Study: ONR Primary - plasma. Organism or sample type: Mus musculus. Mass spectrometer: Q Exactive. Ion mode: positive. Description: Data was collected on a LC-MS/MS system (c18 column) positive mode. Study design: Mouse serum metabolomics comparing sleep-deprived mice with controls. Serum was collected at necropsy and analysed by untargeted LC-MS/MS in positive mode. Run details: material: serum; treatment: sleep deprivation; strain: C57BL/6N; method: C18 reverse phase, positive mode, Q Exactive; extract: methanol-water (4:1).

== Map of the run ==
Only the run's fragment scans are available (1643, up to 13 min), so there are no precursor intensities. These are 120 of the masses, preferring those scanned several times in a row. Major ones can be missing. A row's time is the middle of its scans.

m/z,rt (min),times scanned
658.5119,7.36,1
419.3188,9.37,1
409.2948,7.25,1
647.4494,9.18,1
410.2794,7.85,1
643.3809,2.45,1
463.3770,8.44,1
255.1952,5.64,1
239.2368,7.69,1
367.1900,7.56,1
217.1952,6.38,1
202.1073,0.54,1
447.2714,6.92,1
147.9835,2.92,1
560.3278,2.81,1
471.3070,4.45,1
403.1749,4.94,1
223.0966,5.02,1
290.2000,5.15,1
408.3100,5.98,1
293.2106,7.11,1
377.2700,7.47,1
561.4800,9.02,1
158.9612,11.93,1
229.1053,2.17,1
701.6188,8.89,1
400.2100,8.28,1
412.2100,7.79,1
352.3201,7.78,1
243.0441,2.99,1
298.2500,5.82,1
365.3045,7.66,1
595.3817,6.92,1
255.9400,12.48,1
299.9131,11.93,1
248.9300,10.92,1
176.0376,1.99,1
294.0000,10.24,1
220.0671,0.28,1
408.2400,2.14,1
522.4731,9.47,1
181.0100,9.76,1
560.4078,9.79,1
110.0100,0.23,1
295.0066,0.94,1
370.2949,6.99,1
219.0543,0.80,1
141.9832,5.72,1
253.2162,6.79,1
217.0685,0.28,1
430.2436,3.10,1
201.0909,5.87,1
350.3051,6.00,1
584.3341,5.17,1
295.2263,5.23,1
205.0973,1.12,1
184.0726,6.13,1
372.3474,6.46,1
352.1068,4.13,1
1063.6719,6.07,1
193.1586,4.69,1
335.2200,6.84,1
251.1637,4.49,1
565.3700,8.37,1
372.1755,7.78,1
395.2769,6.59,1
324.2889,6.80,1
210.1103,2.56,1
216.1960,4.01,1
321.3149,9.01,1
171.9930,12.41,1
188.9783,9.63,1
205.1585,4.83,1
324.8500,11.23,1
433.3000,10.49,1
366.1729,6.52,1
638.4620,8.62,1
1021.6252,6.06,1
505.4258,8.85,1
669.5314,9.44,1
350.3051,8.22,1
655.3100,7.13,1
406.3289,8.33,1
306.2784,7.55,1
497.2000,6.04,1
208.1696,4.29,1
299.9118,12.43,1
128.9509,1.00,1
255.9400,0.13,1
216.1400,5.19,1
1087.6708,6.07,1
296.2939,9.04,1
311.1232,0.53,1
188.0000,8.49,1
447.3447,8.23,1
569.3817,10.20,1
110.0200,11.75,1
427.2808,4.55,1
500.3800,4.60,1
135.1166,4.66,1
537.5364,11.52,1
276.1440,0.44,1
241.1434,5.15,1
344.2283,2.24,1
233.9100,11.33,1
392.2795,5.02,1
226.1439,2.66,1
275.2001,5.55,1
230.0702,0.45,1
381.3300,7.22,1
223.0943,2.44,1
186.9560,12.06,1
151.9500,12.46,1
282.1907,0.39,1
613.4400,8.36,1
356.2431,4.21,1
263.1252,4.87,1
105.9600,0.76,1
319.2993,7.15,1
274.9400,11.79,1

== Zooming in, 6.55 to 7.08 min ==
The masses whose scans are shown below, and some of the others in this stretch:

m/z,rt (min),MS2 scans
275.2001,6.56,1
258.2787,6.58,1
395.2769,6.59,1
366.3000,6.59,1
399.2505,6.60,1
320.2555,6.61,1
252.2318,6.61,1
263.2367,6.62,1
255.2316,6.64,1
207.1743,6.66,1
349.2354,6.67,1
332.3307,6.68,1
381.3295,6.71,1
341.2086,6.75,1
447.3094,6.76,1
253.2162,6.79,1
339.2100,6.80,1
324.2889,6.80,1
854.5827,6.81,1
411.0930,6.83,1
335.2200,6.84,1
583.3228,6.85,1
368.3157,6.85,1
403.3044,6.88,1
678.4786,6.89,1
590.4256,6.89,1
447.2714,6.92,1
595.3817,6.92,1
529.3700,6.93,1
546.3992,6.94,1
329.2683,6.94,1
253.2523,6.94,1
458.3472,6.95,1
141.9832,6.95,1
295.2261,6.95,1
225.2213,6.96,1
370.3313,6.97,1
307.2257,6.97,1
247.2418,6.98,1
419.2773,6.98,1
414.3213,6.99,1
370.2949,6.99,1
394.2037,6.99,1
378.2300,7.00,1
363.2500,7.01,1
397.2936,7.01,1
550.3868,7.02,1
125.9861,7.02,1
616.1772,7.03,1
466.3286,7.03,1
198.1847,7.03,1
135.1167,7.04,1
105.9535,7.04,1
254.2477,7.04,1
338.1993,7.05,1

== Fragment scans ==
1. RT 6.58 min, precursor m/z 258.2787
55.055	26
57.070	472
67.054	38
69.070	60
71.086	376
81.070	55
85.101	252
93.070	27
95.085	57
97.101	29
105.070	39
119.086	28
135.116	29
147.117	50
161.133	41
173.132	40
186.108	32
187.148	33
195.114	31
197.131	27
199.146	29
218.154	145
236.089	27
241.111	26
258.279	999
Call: Composition C16H36NO+; not identified further. Estimated probability 1.00.
Peaks:
  m/z 55.055 C4H7+
  m/z 57.070 C4H9+
  m/z 67.054 C5H7+
  m/z 69.070 C5H9+
  m/z 71.086 C5H11+
  m/z 81.070 C6H9+
  m/z 85.101 C6H13+
  m/z 95.085 C7H11+
  m/z 97.101 C7H13+
  m/z 258.279 C16H36NO+ precursor

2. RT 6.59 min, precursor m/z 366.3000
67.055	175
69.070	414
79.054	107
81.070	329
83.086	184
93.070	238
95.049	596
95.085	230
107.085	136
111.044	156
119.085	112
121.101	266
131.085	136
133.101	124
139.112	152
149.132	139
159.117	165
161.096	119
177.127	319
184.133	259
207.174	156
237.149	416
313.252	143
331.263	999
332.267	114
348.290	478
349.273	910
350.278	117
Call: Composition C22H40NO3+; not identified further. Estimated probability 1.00.
Peaks:
  m/z 67.055 C5H7+
  m/z 69.070 C5H9+
  m/z 79.054 C6H7+
  m/z 81.070 C6H9+
  m/z 83.086 C6H11+
  m/z 93.070 C7H9+
  m/z 95.049 C6H7O+
  m/z 95.085 C7H11+
  m/z 107.085 C8H11+
  m/z 111.044 C6H7O2+
  m/z 119.085 C9H11+
  m/z 121.101 C9H13+
  m/z 131.085 C10H11+
  m/z 133.101 C10H13+
  m/z 139.112 C9H15O+
  m/z 149.132 C11H17+
  m/z 159.117 C12H15+
  m/z 161.096 C11H13O+
  m/z 177.127 C12H17O+
  m/z 184.133 C10H18NO2+
  m/z 207.174 C14H23O+
  m/z 237.149 C14H21O3+
  m/z 313.252 C22H33O+ (2 H2O + NH3 lost)
  m/z 331.263 C22H35O2+ (H2O + NH3 lost)
  m/z 348.290 C22H38NO2+ (H2O lost)
  m/z 349.273 C22H37O3+ (NH3 lost)

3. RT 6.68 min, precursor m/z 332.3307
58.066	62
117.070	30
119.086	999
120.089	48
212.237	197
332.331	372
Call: [M]+ of C23H42N; probably dodecyl-[(4-ethylphenyl)methyl]-dimethylazanium, CCCCCCCCCCCC[N+](C)(C)Cc1ccc(CC)cc1 or a near isomer. Estimated probability 0.72. Class: Benzene and substituted derivatives.
Peaks:
  m/z 58.066 C3H8N+
  m/z 119.086 C9H11+
  m/z 212.237 C14H30N+
  m/z 332.331 C23H42N+ precursor

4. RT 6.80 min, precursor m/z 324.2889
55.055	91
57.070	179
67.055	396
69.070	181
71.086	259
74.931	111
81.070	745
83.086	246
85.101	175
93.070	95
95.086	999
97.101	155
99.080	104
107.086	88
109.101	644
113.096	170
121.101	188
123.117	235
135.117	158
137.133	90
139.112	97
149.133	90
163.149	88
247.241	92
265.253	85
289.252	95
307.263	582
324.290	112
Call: Composition C20H38NO2+; not identified further. Estimated probability 1.00.
Peaks:
  m/z 55.055 C4H7+
  m/z 57.070 C4H9+
  m/z 67.055 C5H7+
  m/z 69.070 C5H9+
  m/z 71.086 C5H11+
  m/z 81.070 C6H9+
  m/z 83.086 C6H11+
  m/z 85.101 C6H13+
  m/z 93.070 C7H9+
  m/z 95.086 C7H11+
  m/z 97.101 C7H13+
  m/z 99.080 C6H11O+
  m/z 107.086 C8H11+
  m/z 109.101 C8H13+
  m/z 113.096 C7H13O+
  m/z 121.101 C9H13+
  m/z 123.117 C9H15+
  m/z 135.117 C10H15+
  m/z 137.133 C10H17+
  m/z 139.112 C9H15O+
  m/z 149.133 C11H17+
  m/z 163.149 C12H19+
  m/z 247.241 C18H31+ (C2H7NO2 lost)
  m/z 265.253 C18H33O+ (C2H5NO lost)
  m/z 289.252 C20H33O+ (H2O + NH3 lost)
  m/z 307.263 C20H35O2+ (NH3 lost)
  m/z 324.290 C20H38NO2+ precursor

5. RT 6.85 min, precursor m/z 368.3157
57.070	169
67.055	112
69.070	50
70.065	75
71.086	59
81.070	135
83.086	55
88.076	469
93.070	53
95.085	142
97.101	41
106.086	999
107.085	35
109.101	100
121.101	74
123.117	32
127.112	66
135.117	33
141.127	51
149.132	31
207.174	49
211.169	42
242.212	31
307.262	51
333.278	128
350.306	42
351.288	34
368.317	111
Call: [M+H]+ of FA 18:2 amide of diethanolamine, C22H41NO3. Estimated probability 0.91.
Peaks:
  m/z 57.070 C4H9+
  m/z 67.055 C5H7+
  m/z 69.070 C5H9+
  m/z 70.065 C4H8N+
  m/z 71.086 C5H11+
  m/z 81.070 C6H9+
  m/z 83.086 C6H11+
  m/z 88.076 C4H10NO+
  m/z 93.070 C7H9+
  m/z 95.085 C7H11+
  m/z 97.101 C7H13+
  m/z 106.086 C4H12NO2+
  m/z 109.101 C8H13+
  m/z 121.101 C9H13+
  m/z 127.112 C8H15O+
  m/z 141.127 C9H17O+
  m/z 207.174 C14H23O+
  m/z 211.169 C13H23O2+
  m/z 307.262 C20H35O2+ (C2H7NO lost)
  m/z 333.278 C22H37O2+ (H2O + NH3 lost)
  m/z 350.306 C22H40NO2+ (H2O lost)
  m/z 368.317 C22H42NO3+ precursor

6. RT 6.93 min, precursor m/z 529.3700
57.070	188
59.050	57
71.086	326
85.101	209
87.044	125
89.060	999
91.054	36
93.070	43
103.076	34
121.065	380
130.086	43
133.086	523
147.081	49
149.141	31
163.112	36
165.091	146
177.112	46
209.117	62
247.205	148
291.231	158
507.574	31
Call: Likely formula C29H52O8 ([M+H]+, ion C29H53O8+). Estimated probability 0.98. Class: Phenol ethers.
Peaks:
  m/z 57.070 C4H9+
  m/z 59.050 C3H7O+
  m/z 71.086 C5H11+
  m/z 85.101 C6H13+
  m/z 87.044 C4H7O2+
  m/z 93.070 C7H9+
  m/z 121.065 C8H9O+
  m/z 147.081 C10H11O+
  m/z 165.091 C10H13O2+
  m/z 209.117 C12H17O3+
  m/z 247.205 C17H27O+
  m/z 291.231 C19H31O2+
Ranked candidates for C29H52O8 [M+H]+:
  CCCCCCCCCc1ccc(OCCOCCOCCOCCOCCOCCOCCO)cc1, p=0.43
  CCCCCCC(C)(C)c1ccc(OCCOCCOCCOCCOCCOCCOCCO)cc1, p=0.05
  CCCCCCCCCc1ccccc1OCCOCCOCCOCCOCCOCCOCCO, p=0.03
  something else, p=0.49

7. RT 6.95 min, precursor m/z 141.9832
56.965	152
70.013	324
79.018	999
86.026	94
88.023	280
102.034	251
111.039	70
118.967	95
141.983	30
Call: Small ions: 79.018 C5H3O+.

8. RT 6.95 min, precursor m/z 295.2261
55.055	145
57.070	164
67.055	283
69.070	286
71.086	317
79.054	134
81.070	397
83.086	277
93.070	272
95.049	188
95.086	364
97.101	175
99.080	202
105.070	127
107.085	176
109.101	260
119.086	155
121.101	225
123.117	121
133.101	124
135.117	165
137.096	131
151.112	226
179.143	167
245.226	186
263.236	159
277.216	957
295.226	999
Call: Likely formula C18H30O3 ([M+H]+, ion C18H31O3+). Estimated probability 0.96. Class: Fatty Acyls.
Peaks:
  m/z 55.055 C4H7+
  m/z 57.070 C4H9+
  m/z 67.055 C5H7+
  m/z 69.070 C5H9+
  m/z 71.086 C5H11+
  m/z 79.054 C6H7+
  m/z 81.070 C6H9+
  m/z 83.086 C6H11+
  m/z 93.070 C7H9+
  m/z 95.049 C6H7O+
  m/z 95.086 C7H11+
  m/z 97.101 C7H13+
  m/z 99.080 C6H11O+
  m/z 105.070 C8H9+
  m/z 107.085 C8H11+
  m/z 109.101 C8H13+
  m/z 119.086 C9H11+
  m/z 121.101 C9H13+
  m/z 123.117 C9H15+
  m/z 133.101 C10H13+
  m/z 135.117 C10H15+
  m/z 137.096 C9H13O+
  m/z 151.112 C10H15O+
  m/z 179.143 C12H19O+
  m/z 277.216 C18H29O2+ (H2O lost)
  m/z 295.226 C18H31O3+ precursor

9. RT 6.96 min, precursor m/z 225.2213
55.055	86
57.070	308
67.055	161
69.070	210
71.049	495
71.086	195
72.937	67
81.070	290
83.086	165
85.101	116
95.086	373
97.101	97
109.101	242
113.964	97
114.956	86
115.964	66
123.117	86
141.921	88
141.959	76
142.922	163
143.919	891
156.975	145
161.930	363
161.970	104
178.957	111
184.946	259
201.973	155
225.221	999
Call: Best ion formula, uncertain: C15H29O+. Estimated probability 0.76.
Peaks:
  m/z 55.055 C4H7+
  m/z 57.070 C4H9+
  m/z 67.055 C5H7+
  m/z 69.070 C5H9+
  m/z 71.049 C4H7O+
  m/z 71.086 C5H11+
  m/z 81.070 C6H9+
  m/z 83.086 C6H11+
  m/z 85.101 C6H13+
  m/z 95.086 C7H11+
  m/z 97.101 C7H13+
  m/z 109.101 C8H13+
  m/z 123.117 C9H15+
  m/z 225.221 C15H29O+ precursor

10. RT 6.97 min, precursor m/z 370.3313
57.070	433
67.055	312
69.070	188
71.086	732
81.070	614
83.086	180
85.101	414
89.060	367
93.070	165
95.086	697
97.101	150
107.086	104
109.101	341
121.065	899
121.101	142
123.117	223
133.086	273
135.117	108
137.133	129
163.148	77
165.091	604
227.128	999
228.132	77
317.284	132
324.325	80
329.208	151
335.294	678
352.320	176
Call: Best ion formula, uncertain: C22H44NO3+. Estimated probability 0.69.
Peaks:
  m/z 57.070 C4H9+
  m/z 67.055 C5H7+
  m/z 69.070 C5H9+
  m/z 71.086 C5H11+
  m/z 81.070 C6H9+
  m/z 83.086 C6H11+
  m/z 85.101 C6H13+
  m/z 93.070 C7H9+
  m/z 95.086 C7H11+
  m/z 97.101 C7H13+
  m/z 107.086 C8H11+
  m/z 109.101 C8H13+
  m/z 121.065 C8H9O+
  m/z 121.101 C9H13+
  m/z 123.117 C9H15+
  m/z 135.117 C10H15+
  m/z 137.133 C10H17+
  m/z 163.148 C12H19+
  m/z 165.091 C10H13O2+
  m/z 317.284 C22H37O+ (2 H2O + NH3 lost)
  m/z 324.325 C21H42NO+ (CH2O2 lost)
  m/z 335.294 C22H39O2+ (H2O + NH3 lost)
  m/z 352.320 C22H42NO2+ (H2O lost)

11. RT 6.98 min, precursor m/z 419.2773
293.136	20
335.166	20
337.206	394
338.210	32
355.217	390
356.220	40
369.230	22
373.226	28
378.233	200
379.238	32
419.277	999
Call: Composition C23H40NaO5+; not identified further. Another ion of the same compound would help confirm this.

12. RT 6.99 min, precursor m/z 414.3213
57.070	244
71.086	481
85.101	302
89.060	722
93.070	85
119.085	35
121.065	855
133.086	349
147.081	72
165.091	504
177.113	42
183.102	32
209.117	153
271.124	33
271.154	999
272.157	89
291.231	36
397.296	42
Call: Tentatively nonoxynol 4, CCCCCCCCCc1ccc(OCCOCCOCCOCCO)cc1 or a related isomer (C23H40O5, [M+NH4]+). Estimated probability 0.51.
Peaks:
  m/z 57.070 C4H9+
  m/z 71.086 C5H11+
  m/z 85.101 C6H13+
  m/z 93.070 C7H9+
  m/z 121.065 C8H9O+
  m/z 147.081 C10H11O+
  m/z 165.091 C10H13O2+
  m/z 209.117 C12H17O3+
  m/z 271.154 C14H23O5+
  m/z 397.296 C23H41O5+ (NH3 lost)

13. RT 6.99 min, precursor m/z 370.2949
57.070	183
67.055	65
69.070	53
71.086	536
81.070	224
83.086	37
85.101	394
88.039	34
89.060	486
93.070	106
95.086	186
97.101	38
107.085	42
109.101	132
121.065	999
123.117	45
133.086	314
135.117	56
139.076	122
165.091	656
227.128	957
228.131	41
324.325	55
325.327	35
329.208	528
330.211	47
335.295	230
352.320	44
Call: Likely formula C21H36O4 ([M+NH4]+, ion C21H40NO4+). Estimated probability 0.94. Class: Phenol ethers.
Peaks:
  m/z 57.070 C4H9+
  m/z 67.055 C5H7+
  m/z 69.070 C5H9+
  m/z 71.086 C5H11+
  m/z 81.070 C6H9+
  m/z 85.101 C6H13+
  m/z 93.070 C7H9+
  m/z 95.086 C7H11+
  m/z 107.085 C8H11+
  m/z 109.101 C8H13+
  m/z 121.065 C8H9O+
  m/z 123.117 C9H15+
  m/z 135.117 C10H15+
  m/z 139.076 C8H11O2+
  m/z 165.091 C10H13O2+
  m/z 227.128 C12H19O4+

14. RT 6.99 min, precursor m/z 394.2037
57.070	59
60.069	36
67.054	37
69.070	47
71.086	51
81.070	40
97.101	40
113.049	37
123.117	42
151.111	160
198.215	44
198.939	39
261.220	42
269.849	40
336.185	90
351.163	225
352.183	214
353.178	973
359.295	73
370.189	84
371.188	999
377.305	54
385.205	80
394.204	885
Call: Small ions: 71.086 C5H11+, 57.070 C4H9+.

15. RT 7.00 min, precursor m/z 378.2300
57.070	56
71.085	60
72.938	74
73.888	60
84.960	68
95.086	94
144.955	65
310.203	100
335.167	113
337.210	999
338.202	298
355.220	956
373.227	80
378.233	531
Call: Small ions: 95.086 C7H11+, 71.085 C5H11+, 57.070 C4H9+.

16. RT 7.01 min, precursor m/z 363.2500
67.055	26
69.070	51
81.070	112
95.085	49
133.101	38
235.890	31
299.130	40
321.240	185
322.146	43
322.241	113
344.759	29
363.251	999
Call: Composition C20H36NaO4+; not identified further. Another ion of the same compound would help confirm this. Estimated probability 0.96.
Peaks:
  m/z 67.055 C5H7+
  m/z 69.070 C5H9+
  m/z 81.070 C6H9+
  m/z 95.085 C7H11+
  m/z 133.101 C10H13+
  m/z 321.240 C18H34NaO3+ (C2H2O lost)
  m/z 363.251 C20H36NaO4+ precursor

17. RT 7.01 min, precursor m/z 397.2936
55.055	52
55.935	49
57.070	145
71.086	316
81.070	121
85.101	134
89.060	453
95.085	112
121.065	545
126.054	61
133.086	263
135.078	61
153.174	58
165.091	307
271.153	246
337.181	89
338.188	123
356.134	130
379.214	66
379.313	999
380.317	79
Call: Elutes with scan 12, and the two masses fit one molecule, C23H40O5, as [M+NH4]+ there and [M+H]+ here. That would make the ion C23H41O5+.
Peaks:
  m/z 55.055 C4H7+
  m/z 57.070 C4H9+
  m/z 71.086 C5H11+
  m/z 81.070 C6H9+
  m/z 85.101 C6H13+
  m/z 95.085 C7H11+
  m/z 121.065 C8H9O+
  m/z 165.091 C10H13O2+
  m/z 271.153 C14H23O5+

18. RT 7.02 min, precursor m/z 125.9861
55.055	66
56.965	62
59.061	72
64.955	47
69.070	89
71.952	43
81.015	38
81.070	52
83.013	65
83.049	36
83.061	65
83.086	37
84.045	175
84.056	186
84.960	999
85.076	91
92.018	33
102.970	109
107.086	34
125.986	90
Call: Unknown.

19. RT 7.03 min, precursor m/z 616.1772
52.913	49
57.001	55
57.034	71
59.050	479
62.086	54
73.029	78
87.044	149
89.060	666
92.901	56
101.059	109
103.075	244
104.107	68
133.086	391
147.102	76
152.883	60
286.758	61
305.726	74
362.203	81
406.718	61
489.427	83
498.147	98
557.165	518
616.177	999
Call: Small ions: 147.102 C7H15O3+, 133.086 C6H13O3+, 104.107 C5H14NO+, 103.075 C5H11O2+, 89.060 C4H9O2+, 87.044 C4H7O2+, 73.029 C3H5O2+, 59.050 C3H7O+, 57.034 C3H5O+. Commonly read as 133.086 (polyethylene glycol unit), 89.060 (polyethylene glycol unit), though other structures fit. Tentative formulas, best first: C28H30N3O13+, score 0.11.

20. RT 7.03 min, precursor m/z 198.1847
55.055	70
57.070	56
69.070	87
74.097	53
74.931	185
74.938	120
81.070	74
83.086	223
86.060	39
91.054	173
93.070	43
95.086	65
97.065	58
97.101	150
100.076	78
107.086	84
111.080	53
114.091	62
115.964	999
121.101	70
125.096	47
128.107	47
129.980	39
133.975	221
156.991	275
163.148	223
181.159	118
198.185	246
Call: Composition C12H24NO+; not identified further. Some main peaks are unassigned, so the spectrum may be mixed.

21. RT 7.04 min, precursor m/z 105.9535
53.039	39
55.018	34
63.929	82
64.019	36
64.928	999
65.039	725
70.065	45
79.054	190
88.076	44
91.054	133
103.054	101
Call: Unassigned.

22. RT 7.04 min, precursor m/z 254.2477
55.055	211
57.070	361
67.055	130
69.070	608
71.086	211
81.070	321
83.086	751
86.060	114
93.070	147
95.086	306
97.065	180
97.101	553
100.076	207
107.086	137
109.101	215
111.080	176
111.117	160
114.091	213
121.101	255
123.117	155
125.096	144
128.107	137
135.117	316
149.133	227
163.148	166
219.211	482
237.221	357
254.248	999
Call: Likely formula C16H31NO ([M+H]+, ion C16H32NO+). Estimated probability 0.75. Class: Fatty Acyls.
Peaks:
  m/z 55.055 C4H7+
  m/z 57.070 C4H9+
  m/z 67.055 C5H7+
  m/z 69.070 C5H9+
  m/z 71.086 C5H11+
  m/z 81.070 C6H9+
  m/z 83.086 C6H11+
  m/z 86.060 C4H8NO+
  m/z 93.070 C7H9+
  m/z 95.086 C7H11+
  m/z 97.065 C6H9O+
  m/z 97.101 C7H13+
  m/z 100.076 C5H10NO+
  m/z 107.086 C8H11+
  m/z 109.101 C8H13+
  m/z 111.080 C7H11O+
  m/z 111.117 C8H15+
  m/z 114.091 C6H12NO+
  m/z 121.101 C9H13+
  m/z 123.117 C9H15+
  m/z 125.096 C8H13O+
  m/z 128.107 C7H14NO+
  m/z 135.117 C10H15+
  m/z 219.211 C16H27+ (H2O + NH3 lost)
  m/z 237.221 C16H29O+ (NH3 lost)
  m/z 254.248 C16H32NO+ precursor

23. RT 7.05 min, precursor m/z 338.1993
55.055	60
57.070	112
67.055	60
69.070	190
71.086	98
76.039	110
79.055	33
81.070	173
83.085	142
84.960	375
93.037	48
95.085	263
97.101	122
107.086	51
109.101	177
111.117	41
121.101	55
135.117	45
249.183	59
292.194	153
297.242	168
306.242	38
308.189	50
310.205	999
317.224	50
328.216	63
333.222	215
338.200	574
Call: Mass differences fit CO to 310.205, CH2O2 to 292.194. Small ions: 121.101 C9H13+, 109.101 C8H13+, 107.086 C8H11+, 97.101 C7H13+, 95.085 C7H11+, 83.085 C6H11+, 81.070 C6H9+, 76.039 C2H6NO2+, 71.086 C5H11+, 69.070 C5H9+, 67.055 C5H7+, 57.070 C4H9+, 55.055 C4H7+.

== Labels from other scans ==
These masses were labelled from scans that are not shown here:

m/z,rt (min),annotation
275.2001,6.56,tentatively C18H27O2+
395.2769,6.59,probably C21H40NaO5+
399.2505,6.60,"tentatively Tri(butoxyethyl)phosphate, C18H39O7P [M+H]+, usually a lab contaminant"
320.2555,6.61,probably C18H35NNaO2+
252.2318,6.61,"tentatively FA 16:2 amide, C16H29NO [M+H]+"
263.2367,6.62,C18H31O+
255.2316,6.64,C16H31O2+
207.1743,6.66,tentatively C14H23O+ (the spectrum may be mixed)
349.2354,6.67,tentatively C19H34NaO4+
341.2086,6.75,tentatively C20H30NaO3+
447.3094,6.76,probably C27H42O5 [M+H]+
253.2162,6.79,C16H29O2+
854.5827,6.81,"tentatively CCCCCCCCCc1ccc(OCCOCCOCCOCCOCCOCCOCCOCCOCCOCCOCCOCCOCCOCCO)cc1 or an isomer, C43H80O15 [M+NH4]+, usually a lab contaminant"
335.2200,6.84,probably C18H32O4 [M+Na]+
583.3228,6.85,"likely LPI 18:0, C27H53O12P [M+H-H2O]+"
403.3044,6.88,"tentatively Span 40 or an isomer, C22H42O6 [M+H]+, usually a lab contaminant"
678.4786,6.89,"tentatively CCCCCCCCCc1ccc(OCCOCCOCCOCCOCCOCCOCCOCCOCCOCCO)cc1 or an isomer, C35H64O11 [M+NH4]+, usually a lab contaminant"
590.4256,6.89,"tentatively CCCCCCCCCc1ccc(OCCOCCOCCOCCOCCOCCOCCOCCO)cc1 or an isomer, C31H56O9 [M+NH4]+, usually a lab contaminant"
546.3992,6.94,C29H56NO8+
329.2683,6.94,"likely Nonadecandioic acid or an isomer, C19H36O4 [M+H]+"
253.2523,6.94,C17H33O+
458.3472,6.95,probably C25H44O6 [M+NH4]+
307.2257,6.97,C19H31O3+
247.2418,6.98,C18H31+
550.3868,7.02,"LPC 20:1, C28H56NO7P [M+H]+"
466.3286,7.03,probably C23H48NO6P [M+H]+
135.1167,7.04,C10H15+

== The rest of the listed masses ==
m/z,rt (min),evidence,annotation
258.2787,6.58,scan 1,C16H36NO+
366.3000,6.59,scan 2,C22H40NO3+
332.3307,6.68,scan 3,"likely dodecyl-[(4-ethylphenyl)methyl]-dimethylazanium or an isomer, C23H42N [M]+, usually a lab contaminant"
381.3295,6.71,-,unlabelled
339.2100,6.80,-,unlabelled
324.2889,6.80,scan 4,C20H38NO2+
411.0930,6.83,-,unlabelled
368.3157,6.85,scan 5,"FA 18:2 amide of diethanolamine, C22H41NO3 [M+H]+, usually a lab contaminant"
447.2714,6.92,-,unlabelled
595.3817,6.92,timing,"probably [M+Na]+ of the molecule that gives 590.4256 (tentatively CCCCCCCCCc1ccc(OCCOCCOCCOCCOCCOCCOCCOCCO)cc1 or an isomer), usually a lab contaminant"
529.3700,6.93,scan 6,probably C29H52O8 [M+H]+
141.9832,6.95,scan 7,unlabelled
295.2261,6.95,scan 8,probably C18H30O3 [M+H]+
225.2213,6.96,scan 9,tentatively C15H29O+
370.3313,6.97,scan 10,tentatively C22H44NO3+
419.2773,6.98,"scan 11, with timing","probably [M+Na]+ of the molecule that gives 414.3213 (tentatively nonoxynol 4 or an isomer), usually a lab contaminant"
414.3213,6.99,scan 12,"tentatively nonoxynol 4 or an isomer, C23H40O5 [M+NH4]+, usually a lab contaminant"
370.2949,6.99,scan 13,probably C21H36O4 [M+NH4]+
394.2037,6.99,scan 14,unlabelled
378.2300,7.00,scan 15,unlabelled
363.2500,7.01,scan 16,probably C20H36NaO4+
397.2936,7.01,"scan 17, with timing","probably [M+H]+ of the molecule that gives 414.3213 (tentatively nonoxynol 4 or an isomer), usually a lab contaminant"
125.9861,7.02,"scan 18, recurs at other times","unlabelled (perhaps background, or a peak's tail)"
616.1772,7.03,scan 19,unlabelled
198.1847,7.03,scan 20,probably C12H24NO+ (the spectrum may be mixed)
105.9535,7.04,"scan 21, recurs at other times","unlabelled (perhaps background, or a peak's tail)"
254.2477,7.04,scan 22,probably C16H31NO [M+H]+
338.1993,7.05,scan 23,unlabelled

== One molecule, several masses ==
- At 6.89 min, 2 masses probably come from one molecule, tentatively CCCCCCCCCc1ccc(OCCOCCOCCOCCOCCOCCOCCOCCO)cc1 or an isomer (C31H56O9), usually a lab contaminant: 590.4256 [M+NH4]+ and 595.3817 [M+Na]+.
- At 6.99 min, 3 masses probably come from one molecule, tentatively nonoxynol 4 or an isomer (C23H40O5), usually a lab contaminant: 414.3213 [M+NH4]+, 397.2936 [M+H]+ and 419.2773 [M+Na]+.